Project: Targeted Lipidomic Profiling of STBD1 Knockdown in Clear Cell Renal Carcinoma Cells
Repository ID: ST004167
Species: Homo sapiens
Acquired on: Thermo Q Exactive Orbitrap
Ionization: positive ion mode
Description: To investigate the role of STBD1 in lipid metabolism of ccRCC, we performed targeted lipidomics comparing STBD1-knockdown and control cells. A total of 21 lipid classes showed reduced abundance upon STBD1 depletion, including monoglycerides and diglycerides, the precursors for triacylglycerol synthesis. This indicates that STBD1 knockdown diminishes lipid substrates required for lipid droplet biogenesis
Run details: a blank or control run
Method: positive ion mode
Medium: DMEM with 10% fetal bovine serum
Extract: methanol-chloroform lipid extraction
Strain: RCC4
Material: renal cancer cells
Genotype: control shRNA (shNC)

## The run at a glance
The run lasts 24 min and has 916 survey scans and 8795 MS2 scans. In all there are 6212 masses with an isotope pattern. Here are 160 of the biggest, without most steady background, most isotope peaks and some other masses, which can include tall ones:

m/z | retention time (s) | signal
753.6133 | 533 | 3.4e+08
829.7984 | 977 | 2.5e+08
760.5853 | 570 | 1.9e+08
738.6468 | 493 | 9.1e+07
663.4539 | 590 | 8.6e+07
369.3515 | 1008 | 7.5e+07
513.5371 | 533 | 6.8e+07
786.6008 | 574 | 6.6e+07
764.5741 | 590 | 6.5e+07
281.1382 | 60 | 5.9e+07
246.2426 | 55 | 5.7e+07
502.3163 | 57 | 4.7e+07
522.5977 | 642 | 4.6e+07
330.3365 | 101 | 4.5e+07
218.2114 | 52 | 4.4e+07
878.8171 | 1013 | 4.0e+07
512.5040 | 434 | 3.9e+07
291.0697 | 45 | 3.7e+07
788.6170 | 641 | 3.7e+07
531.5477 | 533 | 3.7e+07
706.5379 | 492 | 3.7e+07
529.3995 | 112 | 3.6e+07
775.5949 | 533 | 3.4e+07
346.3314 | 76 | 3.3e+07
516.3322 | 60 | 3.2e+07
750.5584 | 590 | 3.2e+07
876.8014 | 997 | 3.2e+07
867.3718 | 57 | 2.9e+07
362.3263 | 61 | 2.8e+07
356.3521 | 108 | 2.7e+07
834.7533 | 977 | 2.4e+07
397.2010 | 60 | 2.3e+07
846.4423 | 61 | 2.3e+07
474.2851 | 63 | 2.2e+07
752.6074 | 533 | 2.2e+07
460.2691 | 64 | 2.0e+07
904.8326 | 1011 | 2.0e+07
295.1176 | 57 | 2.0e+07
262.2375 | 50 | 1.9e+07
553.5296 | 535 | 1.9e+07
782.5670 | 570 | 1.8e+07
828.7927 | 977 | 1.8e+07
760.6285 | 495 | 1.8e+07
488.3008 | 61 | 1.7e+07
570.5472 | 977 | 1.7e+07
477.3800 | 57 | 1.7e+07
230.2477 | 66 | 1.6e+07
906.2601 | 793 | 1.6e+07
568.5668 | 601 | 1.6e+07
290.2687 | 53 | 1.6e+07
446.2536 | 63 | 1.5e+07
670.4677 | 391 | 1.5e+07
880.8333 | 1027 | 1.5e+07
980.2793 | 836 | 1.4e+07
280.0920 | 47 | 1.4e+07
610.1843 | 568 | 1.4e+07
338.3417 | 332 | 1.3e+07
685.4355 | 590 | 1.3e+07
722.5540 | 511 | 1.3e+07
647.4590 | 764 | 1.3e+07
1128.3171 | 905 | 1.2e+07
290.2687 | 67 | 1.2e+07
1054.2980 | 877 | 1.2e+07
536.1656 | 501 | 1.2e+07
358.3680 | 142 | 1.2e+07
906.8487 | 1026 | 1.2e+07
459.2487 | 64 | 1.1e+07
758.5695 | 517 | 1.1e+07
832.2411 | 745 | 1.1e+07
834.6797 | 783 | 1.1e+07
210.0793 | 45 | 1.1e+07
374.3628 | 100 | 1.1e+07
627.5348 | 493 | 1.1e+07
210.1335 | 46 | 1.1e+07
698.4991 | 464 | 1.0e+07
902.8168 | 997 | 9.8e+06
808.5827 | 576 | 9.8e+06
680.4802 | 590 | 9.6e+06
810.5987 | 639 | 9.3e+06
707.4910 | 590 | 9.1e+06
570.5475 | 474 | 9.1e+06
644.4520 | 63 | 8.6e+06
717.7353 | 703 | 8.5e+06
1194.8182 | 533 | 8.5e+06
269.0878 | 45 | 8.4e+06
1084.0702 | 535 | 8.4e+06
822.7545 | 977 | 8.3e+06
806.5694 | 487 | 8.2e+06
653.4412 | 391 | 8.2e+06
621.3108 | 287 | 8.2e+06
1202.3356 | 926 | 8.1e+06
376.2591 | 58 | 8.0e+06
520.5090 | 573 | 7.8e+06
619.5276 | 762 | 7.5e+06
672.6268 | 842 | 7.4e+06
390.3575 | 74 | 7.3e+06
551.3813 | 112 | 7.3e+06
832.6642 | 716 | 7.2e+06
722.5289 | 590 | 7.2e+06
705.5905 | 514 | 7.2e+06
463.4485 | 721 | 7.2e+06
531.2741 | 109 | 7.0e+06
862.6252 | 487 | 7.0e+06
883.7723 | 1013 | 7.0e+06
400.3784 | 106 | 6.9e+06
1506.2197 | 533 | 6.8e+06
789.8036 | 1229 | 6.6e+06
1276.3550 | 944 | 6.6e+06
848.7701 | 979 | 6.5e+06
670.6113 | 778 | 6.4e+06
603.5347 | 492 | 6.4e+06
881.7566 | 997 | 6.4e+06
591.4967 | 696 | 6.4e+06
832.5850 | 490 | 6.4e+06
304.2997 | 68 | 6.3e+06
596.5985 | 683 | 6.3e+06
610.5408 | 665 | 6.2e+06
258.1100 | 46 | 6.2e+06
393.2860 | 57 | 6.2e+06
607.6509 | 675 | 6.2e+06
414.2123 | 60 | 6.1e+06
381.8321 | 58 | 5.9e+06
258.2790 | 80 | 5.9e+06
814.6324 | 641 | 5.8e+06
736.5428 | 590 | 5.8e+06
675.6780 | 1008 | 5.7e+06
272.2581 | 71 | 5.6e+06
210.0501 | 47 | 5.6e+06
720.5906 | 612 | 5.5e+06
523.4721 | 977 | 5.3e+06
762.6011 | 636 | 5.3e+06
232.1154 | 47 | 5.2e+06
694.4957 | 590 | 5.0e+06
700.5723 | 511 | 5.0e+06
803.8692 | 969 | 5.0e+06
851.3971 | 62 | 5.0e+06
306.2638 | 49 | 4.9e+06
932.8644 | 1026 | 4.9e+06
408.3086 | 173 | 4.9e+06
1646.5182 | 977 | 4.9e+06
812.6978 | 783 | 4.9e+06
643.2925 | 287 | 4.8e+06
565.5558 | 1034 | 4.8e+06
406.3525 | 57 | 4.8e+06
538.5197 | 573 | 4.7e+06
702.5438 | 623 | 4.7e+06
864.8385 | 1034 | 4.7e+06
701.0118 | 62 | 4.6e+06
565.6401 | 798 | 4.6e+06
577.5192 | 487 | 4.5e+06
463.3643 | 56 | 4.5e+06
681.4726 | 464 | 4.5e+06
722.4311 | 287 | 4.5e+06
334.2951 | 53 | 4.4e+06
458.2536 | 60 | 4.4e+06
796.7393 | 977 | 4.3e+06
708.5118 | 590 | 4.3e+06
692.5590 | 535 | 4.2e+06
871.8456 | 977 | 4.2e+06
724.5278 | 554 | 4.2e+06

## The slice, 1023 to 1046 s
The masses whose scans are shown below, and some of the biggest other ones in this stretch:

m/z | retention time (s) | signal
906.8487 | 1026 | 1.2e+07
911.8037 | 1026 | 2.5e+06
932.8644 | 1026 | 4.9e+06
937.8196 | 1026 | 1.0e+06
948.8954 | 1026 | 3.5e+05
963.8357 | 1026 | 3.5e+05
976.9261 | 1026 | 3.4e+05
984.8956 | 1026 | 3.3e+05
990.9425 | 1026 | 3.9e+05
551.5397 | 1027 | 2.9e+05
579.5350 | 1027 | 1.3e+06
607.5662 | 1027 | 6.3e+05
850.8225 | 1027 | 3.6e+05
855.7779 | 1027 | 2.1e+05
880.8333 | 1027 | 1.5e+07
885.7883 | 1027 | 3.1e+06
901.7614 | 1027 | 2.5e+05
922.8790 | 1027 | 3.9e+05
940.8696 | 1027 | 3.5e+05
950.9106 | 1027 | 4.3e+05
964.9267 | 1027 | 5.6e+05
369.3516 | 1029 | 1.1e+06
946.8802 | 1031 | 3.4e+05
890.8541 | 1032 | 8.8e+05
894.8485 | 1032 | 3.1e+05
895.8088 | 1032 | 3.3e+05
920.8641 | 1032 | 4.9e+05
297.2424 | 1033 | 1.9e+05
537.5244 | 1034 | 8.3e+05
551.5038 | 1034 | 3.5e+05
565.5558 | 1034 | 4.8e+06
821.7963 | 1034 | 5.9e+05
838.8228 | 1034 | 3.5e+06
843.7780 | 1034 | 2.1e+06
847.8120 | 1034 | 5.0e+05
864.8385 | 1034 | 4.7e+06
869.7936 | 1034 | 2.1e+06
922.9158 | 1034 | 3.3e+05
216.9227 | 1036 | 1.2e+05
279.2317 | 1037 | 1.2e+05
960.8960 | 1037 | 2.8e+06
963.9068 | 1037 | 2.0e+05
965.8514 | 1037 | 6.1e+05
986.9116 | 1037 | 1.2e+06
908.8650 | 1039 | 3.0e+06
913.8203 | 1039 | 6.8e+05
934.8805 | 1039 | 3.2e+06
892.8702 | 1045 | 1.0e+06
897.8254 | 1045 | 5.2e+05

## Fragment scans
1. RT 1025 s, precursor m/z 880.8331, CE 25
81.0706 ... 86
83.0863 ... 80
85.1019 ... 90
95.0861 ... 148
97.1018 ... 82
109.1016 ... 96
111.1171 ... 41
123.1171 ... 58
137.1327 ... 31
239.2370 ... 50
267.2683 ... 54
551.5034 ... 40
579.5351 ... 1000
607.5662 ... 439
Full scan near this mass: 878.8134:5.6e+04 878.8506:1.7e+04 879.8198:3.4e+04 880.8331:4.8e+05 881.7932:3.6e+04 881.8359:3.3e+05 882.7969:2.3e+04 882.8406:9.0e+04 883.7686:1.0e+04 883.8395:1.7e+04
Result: Lipid: TG 52:0 (C55H106O6, [M+NH4]+).
Peak assignments:
  81.0706 C6H9+
  83.0863 C6H11+
  85.1019 C6H13+
  95.0861 C7H11+
  97.1018 C7H13+
  109.1016 C8H13+
  111.1171 C8H15+
  123.1171 C9H15+

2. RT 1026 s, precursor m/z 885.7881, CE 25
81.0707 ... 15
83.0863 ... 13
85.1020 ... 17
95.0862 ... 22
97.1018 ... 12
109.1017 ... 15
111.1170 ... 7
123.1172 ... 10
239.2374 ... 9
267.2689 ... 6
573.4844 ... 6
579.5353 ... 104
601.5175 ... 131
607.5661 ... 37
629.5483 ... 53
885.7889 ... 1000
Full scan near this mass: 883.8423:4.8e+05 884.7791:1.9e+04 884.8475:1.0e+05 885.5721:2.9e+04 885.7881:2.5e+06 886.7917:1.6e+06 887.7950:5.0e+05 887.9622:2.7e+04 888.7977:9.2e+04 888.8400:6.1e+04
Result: Elutes with scan 1, and the two masses fit one molecule, C55H106O6, as [M+NH4]+ there and [M+Na]+ here. So this ion is probably C55H106NaO6+.
Peak assignments:
  81.0707 C6H9+
  83.0863 C6H11+
  85.1020 C6H13+
  95.0862 C7H11+
  97.1018 C7H13+
  109.1017 C8H13+
  111.1170 C8H15+
  123.1172 C9H15+
  239.2374 C16H31O+
  267.2689 C18H35O+
  579.5353 C35H72NaO4+
  607.5661 C37H76NaO4+
  885.7889 precursor

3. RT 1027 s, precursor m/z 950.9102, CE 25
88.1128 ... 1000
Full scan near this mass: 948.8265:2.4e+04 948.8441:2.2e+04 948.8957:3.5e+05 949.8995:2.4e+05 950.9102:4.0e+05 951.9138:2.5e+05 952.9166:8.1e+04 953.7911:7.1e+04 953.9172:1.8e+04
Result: Best ion formula, uncertain: C60H120NO6+. (p = 0.81)

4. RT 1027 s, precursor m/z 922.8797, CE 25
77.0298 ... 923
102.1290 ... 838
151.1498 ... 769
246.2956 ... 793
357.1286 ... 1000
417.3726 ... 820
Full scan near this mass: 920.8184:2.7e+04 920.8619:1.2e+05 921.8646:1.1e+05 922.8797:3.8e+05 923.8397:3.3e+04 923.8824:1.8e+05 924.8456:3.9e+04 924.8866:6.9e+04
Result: Best ion formula, uncertain: C58H116NO6+.

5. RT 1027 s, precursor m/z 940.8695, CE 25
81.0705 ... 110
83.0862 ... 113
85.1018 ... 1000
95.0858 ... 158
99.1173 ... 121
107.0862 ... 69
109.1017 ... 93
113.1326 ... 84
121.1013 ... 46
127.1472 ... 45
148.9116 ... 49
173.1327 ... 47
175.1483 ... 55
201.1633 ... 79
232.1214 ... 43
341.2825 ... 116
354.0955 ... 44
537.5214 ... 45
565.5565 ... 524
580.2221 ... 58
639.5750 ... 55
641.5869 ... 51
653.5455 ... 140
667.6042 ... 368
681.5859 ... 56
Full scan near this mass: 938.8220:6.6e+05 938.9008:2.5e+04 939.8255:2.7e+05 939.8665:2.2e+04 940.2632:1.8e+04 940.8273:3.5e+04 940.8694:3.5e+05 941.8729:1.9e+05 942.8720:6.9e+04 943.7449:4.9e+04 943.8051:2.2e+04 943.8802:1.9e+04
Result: Likely formula C61H110O5 ([M+NH4]+, ion C61H114NO5+). (p = 0.93).
Peak assignments:
  81.0705 C6H9+
  83.0862 C6H11+
  85.1018 C6H13+
  95.0858 C7H11+
  99.1173 C7H15+
  107.0862 C8H11+
  109.1017 C8H13+
  113.1326 C8H17+
  121.1013 C9H13+
  173.1327 C13H17+
  175.1483 C13H19+
  565.5565 C37H73O3+
  639.5750 C43H75O3+
  667.6042 C45H79O3+

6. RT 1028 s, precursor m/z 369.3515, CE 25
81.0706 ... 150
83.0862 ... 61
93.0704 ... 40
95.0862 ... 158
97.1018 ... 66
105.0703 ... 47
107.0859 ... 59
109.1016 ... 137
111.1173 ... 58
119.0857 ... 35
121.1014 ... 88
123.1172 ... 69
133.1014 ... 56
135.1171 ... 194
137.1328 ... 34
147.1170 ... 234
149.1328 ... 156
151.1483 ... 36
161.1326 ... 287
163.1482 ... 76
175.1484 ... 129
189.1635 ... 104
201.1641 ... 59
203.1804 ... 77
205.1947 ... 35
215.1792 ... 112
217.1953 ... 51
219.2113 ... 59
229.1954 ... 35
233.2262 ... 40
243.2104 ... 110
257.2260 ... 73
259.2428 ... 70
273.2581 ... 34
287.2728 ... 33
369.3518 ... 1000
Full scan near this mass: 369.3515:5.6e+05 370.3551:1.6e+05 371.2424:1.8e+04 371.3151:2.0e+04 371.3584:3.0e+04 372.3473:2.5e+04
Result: [M+H-2H2O]+ of C27H48O2; a weak lead is 5-beta-cholestan-3-beta,6-beta-diol, CC(C)CCCC(C)C1CCC2C3CC(O)C4CC(O)CCC4(C)C3CCC12C or something close to it. (p = 0.67).
Peak assignments:
  81.0706 C6H9+
  83.0862 C6H11+
  93.0704 C7H9+
  95.0862 C7H11+
  97.1018 C7H13+
  105.0703 C8H9+
  107.0859 C8H11+
  109.1016 C8H13+
  111.1173 C8H15+
  119.0857 C9H11+
  121.1014 C9H13+
  123.1172 C9H15+
  133.1014 C10H13+
  135.1171 C10H15+
  137.1328 C10H17+
  147.1170 C11H15+
  149.1328 C11H17+
  151.1483 C11H19+
  161.1326 C12H17+
  163.1482 C12H19+
  175.1484 C13H19+
  201.1641 C15H21+
  203.1804 C15H23+
  217.1953 C16H25+
  219.2113 C16H27+
  229.1954 C17H25+
  259.2428 C19H31+
  273.2581 C20H33+ (C7H12 lost)
  369.3518 precursor

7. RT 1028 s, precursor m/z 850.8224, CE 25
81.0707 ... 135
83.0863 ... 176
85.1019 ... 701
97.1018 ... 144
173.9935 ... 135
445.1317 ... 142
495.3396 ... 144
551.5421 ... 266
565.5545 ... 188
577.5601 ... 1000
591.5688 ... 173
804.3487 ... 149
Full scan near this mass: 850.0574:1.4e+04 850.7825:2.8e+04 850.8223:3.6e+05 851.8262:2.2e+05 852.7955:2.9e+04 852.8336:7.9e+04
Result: Best ion formula, uncertain: C54H108NO5+.
Peak assignments:
  81.0707 C6H9+
  83.0863 C6H11+
  85.1019 C6H13+
  97.1018 C7H13+
  551.5421 C36H71O3+
  577.5601 C38H73O3+

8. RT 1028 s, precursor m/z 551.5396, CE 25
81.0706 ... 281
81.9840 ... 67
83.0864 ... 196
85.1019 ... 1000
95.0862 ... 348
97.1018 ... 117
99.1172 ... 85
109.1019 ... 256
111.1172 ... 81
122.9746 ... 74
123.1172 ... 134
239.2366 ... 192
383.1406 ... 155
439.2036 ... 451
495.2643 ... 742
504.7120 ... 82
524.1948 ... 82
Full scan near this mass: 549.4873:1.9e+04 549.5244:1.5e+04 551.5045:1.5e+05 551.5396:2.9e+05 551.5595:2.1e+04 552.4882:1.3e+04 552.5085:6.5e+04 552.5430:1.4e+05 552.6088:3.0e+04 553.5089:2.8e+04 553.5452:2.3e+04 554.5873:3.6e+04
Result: Ion formula C36H71O3+; adduct and structure open. (p = 0.97).
Peak assignments:
  81.0706 C6H9+
  83.0864 C6H11+
  85.1019 C6H13+
  95.0862 C7H11+
  97.1018 C7H13+
  99.1172 C7H15+
  109.1019 C8H13+
  111.1172 C8H15+
  123.1172 C9H15+

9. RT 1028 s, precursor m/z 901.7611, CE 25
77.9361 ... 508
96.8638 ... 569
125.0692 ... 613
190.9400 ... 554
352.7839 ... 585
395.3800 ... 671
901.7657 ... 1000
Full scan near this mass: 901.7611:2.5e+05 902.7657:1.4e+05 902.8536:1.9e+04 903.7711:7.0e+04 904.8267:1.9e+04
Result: Elutes with scan 1, and the two masses fit one molecule, C55H106O6, as [M+NH4]+ there and [M+K]+ here. So this ion is probably C55H106KO6+.

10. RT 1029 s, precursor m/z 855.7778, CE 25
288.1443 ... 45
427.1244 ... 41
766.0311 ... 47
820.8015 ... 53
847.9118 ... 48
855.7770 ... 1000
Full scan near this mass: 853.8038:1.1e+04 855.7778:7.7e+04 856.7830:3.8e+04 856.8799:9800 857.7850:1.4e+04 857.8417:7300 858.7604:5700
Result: Best ion formula, uncertain: C54H104NaO5+. This ion alone may not settle the call.

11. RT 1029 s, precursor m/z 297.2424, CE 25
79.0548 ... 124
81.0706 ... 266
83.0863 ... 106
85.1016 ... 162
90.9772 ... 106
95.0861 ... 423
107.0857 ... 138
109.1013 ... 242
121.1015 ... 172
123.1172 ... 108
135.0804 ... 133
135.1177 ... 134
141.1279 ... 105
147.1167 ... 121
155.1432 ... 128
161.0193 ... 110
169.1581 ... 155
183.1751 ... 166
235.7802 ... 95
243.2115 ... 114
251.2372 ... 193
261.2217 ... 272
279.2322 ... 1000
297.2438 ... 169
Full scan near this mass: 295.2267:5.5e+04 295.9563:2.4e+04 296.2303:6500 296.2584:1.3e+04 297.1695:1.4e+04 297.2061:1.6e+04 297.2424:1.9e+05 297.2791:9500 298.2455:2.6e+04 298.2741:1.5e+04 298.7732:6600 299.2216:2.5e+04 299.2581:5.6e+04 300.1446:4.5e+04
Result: Ion formula C18H33O3+; adduct and structure open. (p = 1.00).
Peak assignments:
  79.0548 C6H7+
  81.0706 C6H9+
  83.0863 C6H11+
  85.1016 C6H13+
  95.0861 C7H11+
  107.0857 C8H11+
  109.1013 C8H13+
  121.1015 C9H13+
  123.1172 C9H15+
  135.0804 C9H11O+
  135.1177 C10H15+
  141.1279 C9H17O+
  147.1167 C11H15+
  155.1432 C10H19O+
  183.1751 C12H23O+
  243.2115 C18H27+ (3 H2O lost)
  251.2372 C17H31O+ (CH2O2 lost)
  261.2217 C18H29O+ (2 H2O lost)
  297.2438 precursor

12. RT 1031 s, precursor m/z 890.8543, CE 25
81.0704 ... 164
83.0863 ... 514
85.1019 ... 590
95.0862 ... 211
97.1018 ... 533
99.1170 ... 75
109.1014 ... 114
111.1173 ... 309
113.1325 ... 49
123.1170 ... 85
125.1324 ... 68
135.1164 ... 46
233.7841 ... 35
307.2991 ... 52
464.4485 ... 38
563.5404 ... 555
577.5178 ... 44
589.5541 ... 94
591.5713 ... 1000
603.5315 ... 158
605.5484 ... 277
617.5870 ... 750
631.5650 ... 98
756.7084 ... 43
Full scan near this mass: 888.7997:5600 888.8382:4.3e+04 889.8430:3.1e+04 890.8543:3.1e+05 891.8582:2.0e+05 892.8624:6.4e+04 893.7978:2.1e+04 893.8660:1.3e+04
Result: Ion formula C57H112NO5+; adduct and structure open.

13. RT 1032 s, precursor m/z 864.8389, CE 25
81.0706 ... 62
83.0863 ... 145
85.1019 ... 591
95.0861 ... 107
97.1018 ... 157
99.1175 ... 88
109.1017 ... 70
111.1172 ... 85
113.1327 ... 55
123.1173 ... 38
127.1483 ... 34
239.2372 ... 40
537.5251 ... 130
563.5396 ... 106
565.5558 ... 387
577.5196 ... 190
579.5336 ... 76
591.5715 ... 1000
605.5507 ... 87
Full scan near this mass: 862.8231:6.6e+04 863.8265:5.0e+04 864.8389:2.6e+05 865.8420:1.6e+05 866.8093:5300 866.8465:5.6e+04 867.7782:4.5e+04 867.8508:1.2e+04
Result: Ion formula C55H110NO5+; adduct and structure open.

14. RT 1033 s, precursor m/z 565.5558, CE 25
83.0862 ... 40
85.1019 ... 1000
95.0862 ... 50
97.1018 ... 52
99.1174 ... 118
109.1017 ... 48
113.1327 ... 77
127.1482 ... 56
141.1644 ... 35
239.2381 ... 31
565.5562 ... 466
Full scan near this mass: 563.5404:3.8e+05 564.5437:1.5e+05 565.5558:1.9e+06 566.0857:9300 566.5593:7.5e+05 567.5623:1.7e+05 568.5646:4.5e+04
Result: Best ion formula, uncertain: C37H73O3+. A better scan would help confirm this. (p = 0.86).
Peak assignments:
  85.1019 C6H13+
  95.0862 C7H11+
  97.1018 C7H13+
  99.1174 C7H15+
  109.1017 C8H13+
  113.1327 C8H17+
  127.1482 C9H19+
  565.5562 precursor

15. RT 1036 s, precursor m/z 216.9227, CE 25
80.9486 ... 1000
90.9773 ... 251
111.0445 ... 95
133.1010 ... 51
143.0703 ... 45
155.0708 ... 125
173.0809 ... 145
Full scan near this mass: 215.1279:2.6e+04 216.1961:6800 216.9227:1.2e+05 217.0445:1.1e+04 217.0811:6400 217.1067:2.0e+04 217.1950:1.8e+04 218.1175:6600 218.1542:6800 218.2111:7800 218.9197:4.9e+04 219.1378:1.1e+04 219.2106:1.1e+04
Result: Probably not a sample metabolite as such: salt cluster ion, C2H2O4ClNa4+. (p = 0.97)

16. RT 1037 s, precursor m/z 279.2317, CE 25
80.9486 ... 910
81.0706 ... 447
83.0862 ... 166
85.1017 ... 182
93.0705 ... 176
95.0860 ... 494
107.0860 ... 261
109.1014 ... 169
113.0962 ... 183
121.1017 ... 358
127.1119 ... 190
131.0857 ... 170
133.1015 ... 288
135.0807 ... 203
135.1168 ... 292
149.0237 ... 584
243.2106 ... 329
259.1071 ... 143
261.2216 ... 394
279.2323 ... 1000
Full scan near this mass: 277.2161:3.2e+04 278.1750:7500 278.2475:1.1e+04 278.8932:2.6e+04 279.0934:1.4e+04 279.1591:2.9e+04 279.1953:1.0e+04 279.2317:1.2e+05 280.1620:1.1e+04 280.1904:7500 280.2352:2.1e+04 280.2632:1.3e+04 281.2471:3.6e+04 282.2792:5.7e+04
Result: Ion formula C18H31O2+; adduct and structure open. (p = 1.00).
Peak assignments:
  81.0706 C6H9+
  83.0862 C6H11+
  85.1017 C6H13+
  93.0705 C7H9+
  95.0860 C7H11+
  107.0860 C8H11+
  109.1014 C8H13+
  113.0962 C7H13O+
  121.1017 C9H13+
  127.1119 C8H15O+
  131.0857 C10H11+
  133.1015 C10H13+
  135.0807 C9H11O+
  135.1168 C10H15+
  279.2323 precursor

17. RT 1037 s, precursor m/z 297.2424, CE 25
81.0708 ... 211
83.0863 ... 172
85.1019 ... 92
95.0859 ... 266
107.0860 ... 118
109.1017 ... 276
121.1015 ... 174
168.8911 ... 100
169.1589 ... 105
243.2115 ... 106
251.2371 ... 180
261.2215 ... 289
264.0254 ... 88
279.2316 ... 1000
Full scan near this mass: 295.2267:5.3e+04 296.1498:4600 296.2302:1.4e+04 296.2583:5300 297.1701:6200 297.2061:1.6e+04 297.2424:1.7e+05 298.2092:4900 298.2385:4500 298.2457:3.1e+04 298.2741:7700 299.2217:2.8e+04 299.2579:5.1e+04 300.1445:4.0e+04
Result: Ion formula C18H33O3+; adduct and structure open.

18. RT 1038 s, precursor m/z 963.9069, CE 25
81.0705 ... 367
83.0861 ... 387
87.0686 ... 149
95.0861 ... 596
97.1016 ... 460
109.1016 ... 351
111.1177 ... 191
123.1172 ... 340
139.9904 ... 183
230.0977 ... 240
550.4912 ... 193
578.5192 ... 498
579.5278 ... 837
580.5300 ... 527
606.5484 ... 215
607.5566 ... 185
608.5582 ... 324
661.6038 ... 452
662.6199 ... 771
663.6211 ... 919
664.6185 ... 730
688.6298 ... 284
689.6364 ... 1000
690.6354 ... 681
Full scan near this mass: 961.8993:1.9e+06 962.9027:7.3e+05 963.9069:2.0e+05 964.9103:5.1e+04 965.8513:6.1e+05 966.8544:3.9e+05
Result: Ion formula C60H119N2O6+; adduct and structure open. This ion alone may not settle the call. (p = 0.97).
Peak assignments:
  81.0705 C6H9+
  83.0861 C6H11+
  95.0861 C7H11+
  97.1016 C7H13+
  109.1016 C8H13+
  111.1177 C8H15+
  123.1172 C9H15+
  578.5192 C36H68NO4+
  606.5484 C38H72NO4+
  661.6038 C42H79NO4+•
  689.6364 C44H83NO4+•

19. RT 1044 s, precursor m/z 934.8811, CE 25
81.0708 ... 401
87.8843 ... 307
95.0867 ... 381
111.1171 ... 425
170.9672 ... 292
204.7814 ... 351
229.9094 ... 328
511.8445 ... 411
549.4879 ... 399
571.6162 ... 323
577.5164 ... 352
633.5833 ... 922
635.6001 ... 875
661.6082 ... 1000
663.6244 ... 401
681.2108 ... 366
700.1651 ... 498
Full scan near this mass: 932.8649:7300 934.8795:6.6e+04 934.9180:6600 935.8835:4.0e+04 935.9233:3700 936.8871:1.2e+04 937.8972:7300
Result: Ion formula C59H116NO6+; adduct and structure open.

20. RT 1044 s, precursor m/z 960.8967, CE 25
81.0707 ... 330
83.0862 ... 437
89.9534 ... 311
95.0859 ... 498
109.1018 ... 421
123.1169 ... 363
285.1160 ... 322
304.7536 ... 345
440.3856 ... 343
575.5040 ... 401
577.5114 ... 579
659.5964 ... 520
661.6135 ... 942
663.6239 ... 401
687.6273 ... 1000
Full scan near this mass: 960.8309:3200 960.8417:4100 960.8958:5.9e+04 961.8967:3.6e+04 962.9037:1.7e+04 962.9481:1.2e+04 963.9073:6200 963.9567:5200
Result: Ion formula C61H118NO6+; adduct and structure open.

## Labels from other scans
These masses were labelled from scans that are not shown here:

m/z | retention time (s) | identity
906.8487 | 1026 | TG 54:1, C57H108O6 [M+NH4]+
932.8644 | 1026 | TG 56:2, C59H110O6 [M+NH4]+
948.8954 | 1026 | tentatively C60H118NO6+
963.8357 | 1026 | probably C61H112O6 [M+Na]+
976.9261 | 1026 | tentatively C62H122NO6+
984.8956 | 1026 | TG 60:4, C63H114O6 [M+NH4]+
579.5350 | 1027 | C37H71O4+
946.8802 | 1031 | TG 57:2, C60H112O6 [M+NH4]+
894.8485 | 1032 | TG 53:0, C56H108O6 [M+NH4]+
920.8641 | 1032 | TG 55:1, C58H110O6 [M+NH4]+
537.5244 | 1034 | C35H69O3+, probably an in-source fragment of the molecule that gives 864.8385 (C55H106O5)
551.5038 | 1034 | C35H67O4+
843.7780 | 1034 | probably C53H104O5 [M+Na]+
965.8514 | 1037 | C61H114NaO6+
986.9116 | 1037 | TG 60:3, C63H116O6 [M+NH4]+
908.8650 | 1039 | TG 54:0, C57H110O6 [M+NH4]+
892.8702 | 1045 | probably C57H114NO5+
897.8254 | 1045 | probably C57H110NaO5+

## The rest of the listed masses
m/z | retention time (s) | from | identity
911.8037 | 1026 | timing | probably [M+Na]+ of the molecule that gives 906.8487 (TG 54:1)
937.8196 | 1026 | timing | probably [M+Na]+ of the molecule that gives 932.8644 (TG 56:2)
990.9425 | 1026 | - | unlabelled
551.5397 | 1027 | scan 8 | C36H71O3+
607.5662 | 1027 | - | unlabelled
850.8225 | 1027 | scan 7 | tentatively C54H108NO5+
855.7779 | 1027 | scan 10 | tentatively C54H104NaO5+
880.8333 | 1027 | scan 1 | TG 52:0, C55H106O6 [M+NH4]+
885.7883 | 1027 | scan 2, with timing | probably [M+Na]+ of the molecule that gives 880.8333 (TG 52:0)
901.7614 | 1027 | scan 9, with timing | probably [M+K]+ of the molecule that gives 880.8333 (TG 52:0)
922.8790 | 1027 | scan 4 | tentatively C58H116NO6+
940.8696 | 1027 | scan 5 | probably C61H110O5 [M+NH4]+
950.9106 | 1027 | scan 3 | tentatively C60H120NO6+
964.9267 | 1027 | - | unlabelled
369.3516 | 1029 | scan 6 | tentatively 5-beta-cholestan-3-beta,6-beta-diol or an isomer, C27H48O2 [M+H-2H2O]+
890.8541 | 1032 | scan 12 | probably C57H112NO5+
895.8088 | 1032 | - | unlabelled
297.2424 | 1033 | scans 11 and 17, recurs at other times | C18H33O3+ (perhaps background, or a peak's tail)
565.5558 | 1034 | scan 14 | tentatively C37H73O3+
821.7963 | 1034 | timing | probably [M+H]+ of the molecule that gives 843.7780 (C53H104O5)
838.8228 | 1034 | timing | probably [M+NH4]+ of the molecule that gives 843.7780 (C53H104O5)
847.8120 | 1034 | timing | probably [M+H]+ of the molecule that gives 864.8385 (C55H106O5)
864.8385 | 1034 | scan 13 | probably C55H110NO5+, which with 847.8120, 869.7936 and 537.5244 fits [M+NH4]+ of C55H106O5
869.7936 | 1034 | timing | probably [M+Na]+ of the molecule that gives 864.8385 (C55H106O5)
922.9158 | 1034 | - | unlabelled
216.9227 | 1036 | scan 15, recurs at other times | probably a salt cluster ion (perhaps background, or a peak's tail)
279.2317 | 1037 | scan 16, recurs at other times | C18H31O2+ (perhaps background, or a peak's tail)
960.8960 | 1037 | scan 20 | probably C61H118NO6+
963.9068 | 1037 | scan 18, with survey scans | probably an isotope peak of 960.8960, and not the ion that its scan alone suggests
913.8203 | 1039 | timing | probably [M+Na]+ of the molecule that gives 908.8650 (TG 54:0)
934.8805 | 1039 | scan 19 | probably C59H116NO6+

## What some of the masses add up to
- At 1026 s, 2 masses probably come from one molecule, TG 54:1 (C57H108O6): 906.8487 [M+NH4]+ and 911.8037 [M+Na]+.
- At 1026 s, 2 masses probably come from one molecule, TG 56:2 (C59H110O6): 932.8644 [M+NH4]+ and 937.8196 [M+Na]+.
- At 1027 s, 3 masses probably come from one molecule, TG 52:0 (C55H106O6): 880.8333 [M+NH4]+, 885.7883 [M+Na]+ and 901.7614 [M+K]+.
- At 1034 s, 3 masses probably come from one molecule, C53H104O5: 843.7780 [M+Na]+, 821.7963 [M+H]+ and 838.8228 [M+NH4]+.
- At 1034 s, 4 masses probably come from one molecule, C55H106O5: 864.8385 [M+NH4]+, 847.8120 [M+H]+, 869.7936 [M+Na]+ and 537.5244 fragment.
- At 1039 s, 2 masses probably come from one molecule, TG 54:0 (C57H110O6): 908.8650 [M+NH4]+ and 913.8203 [M+Na]+.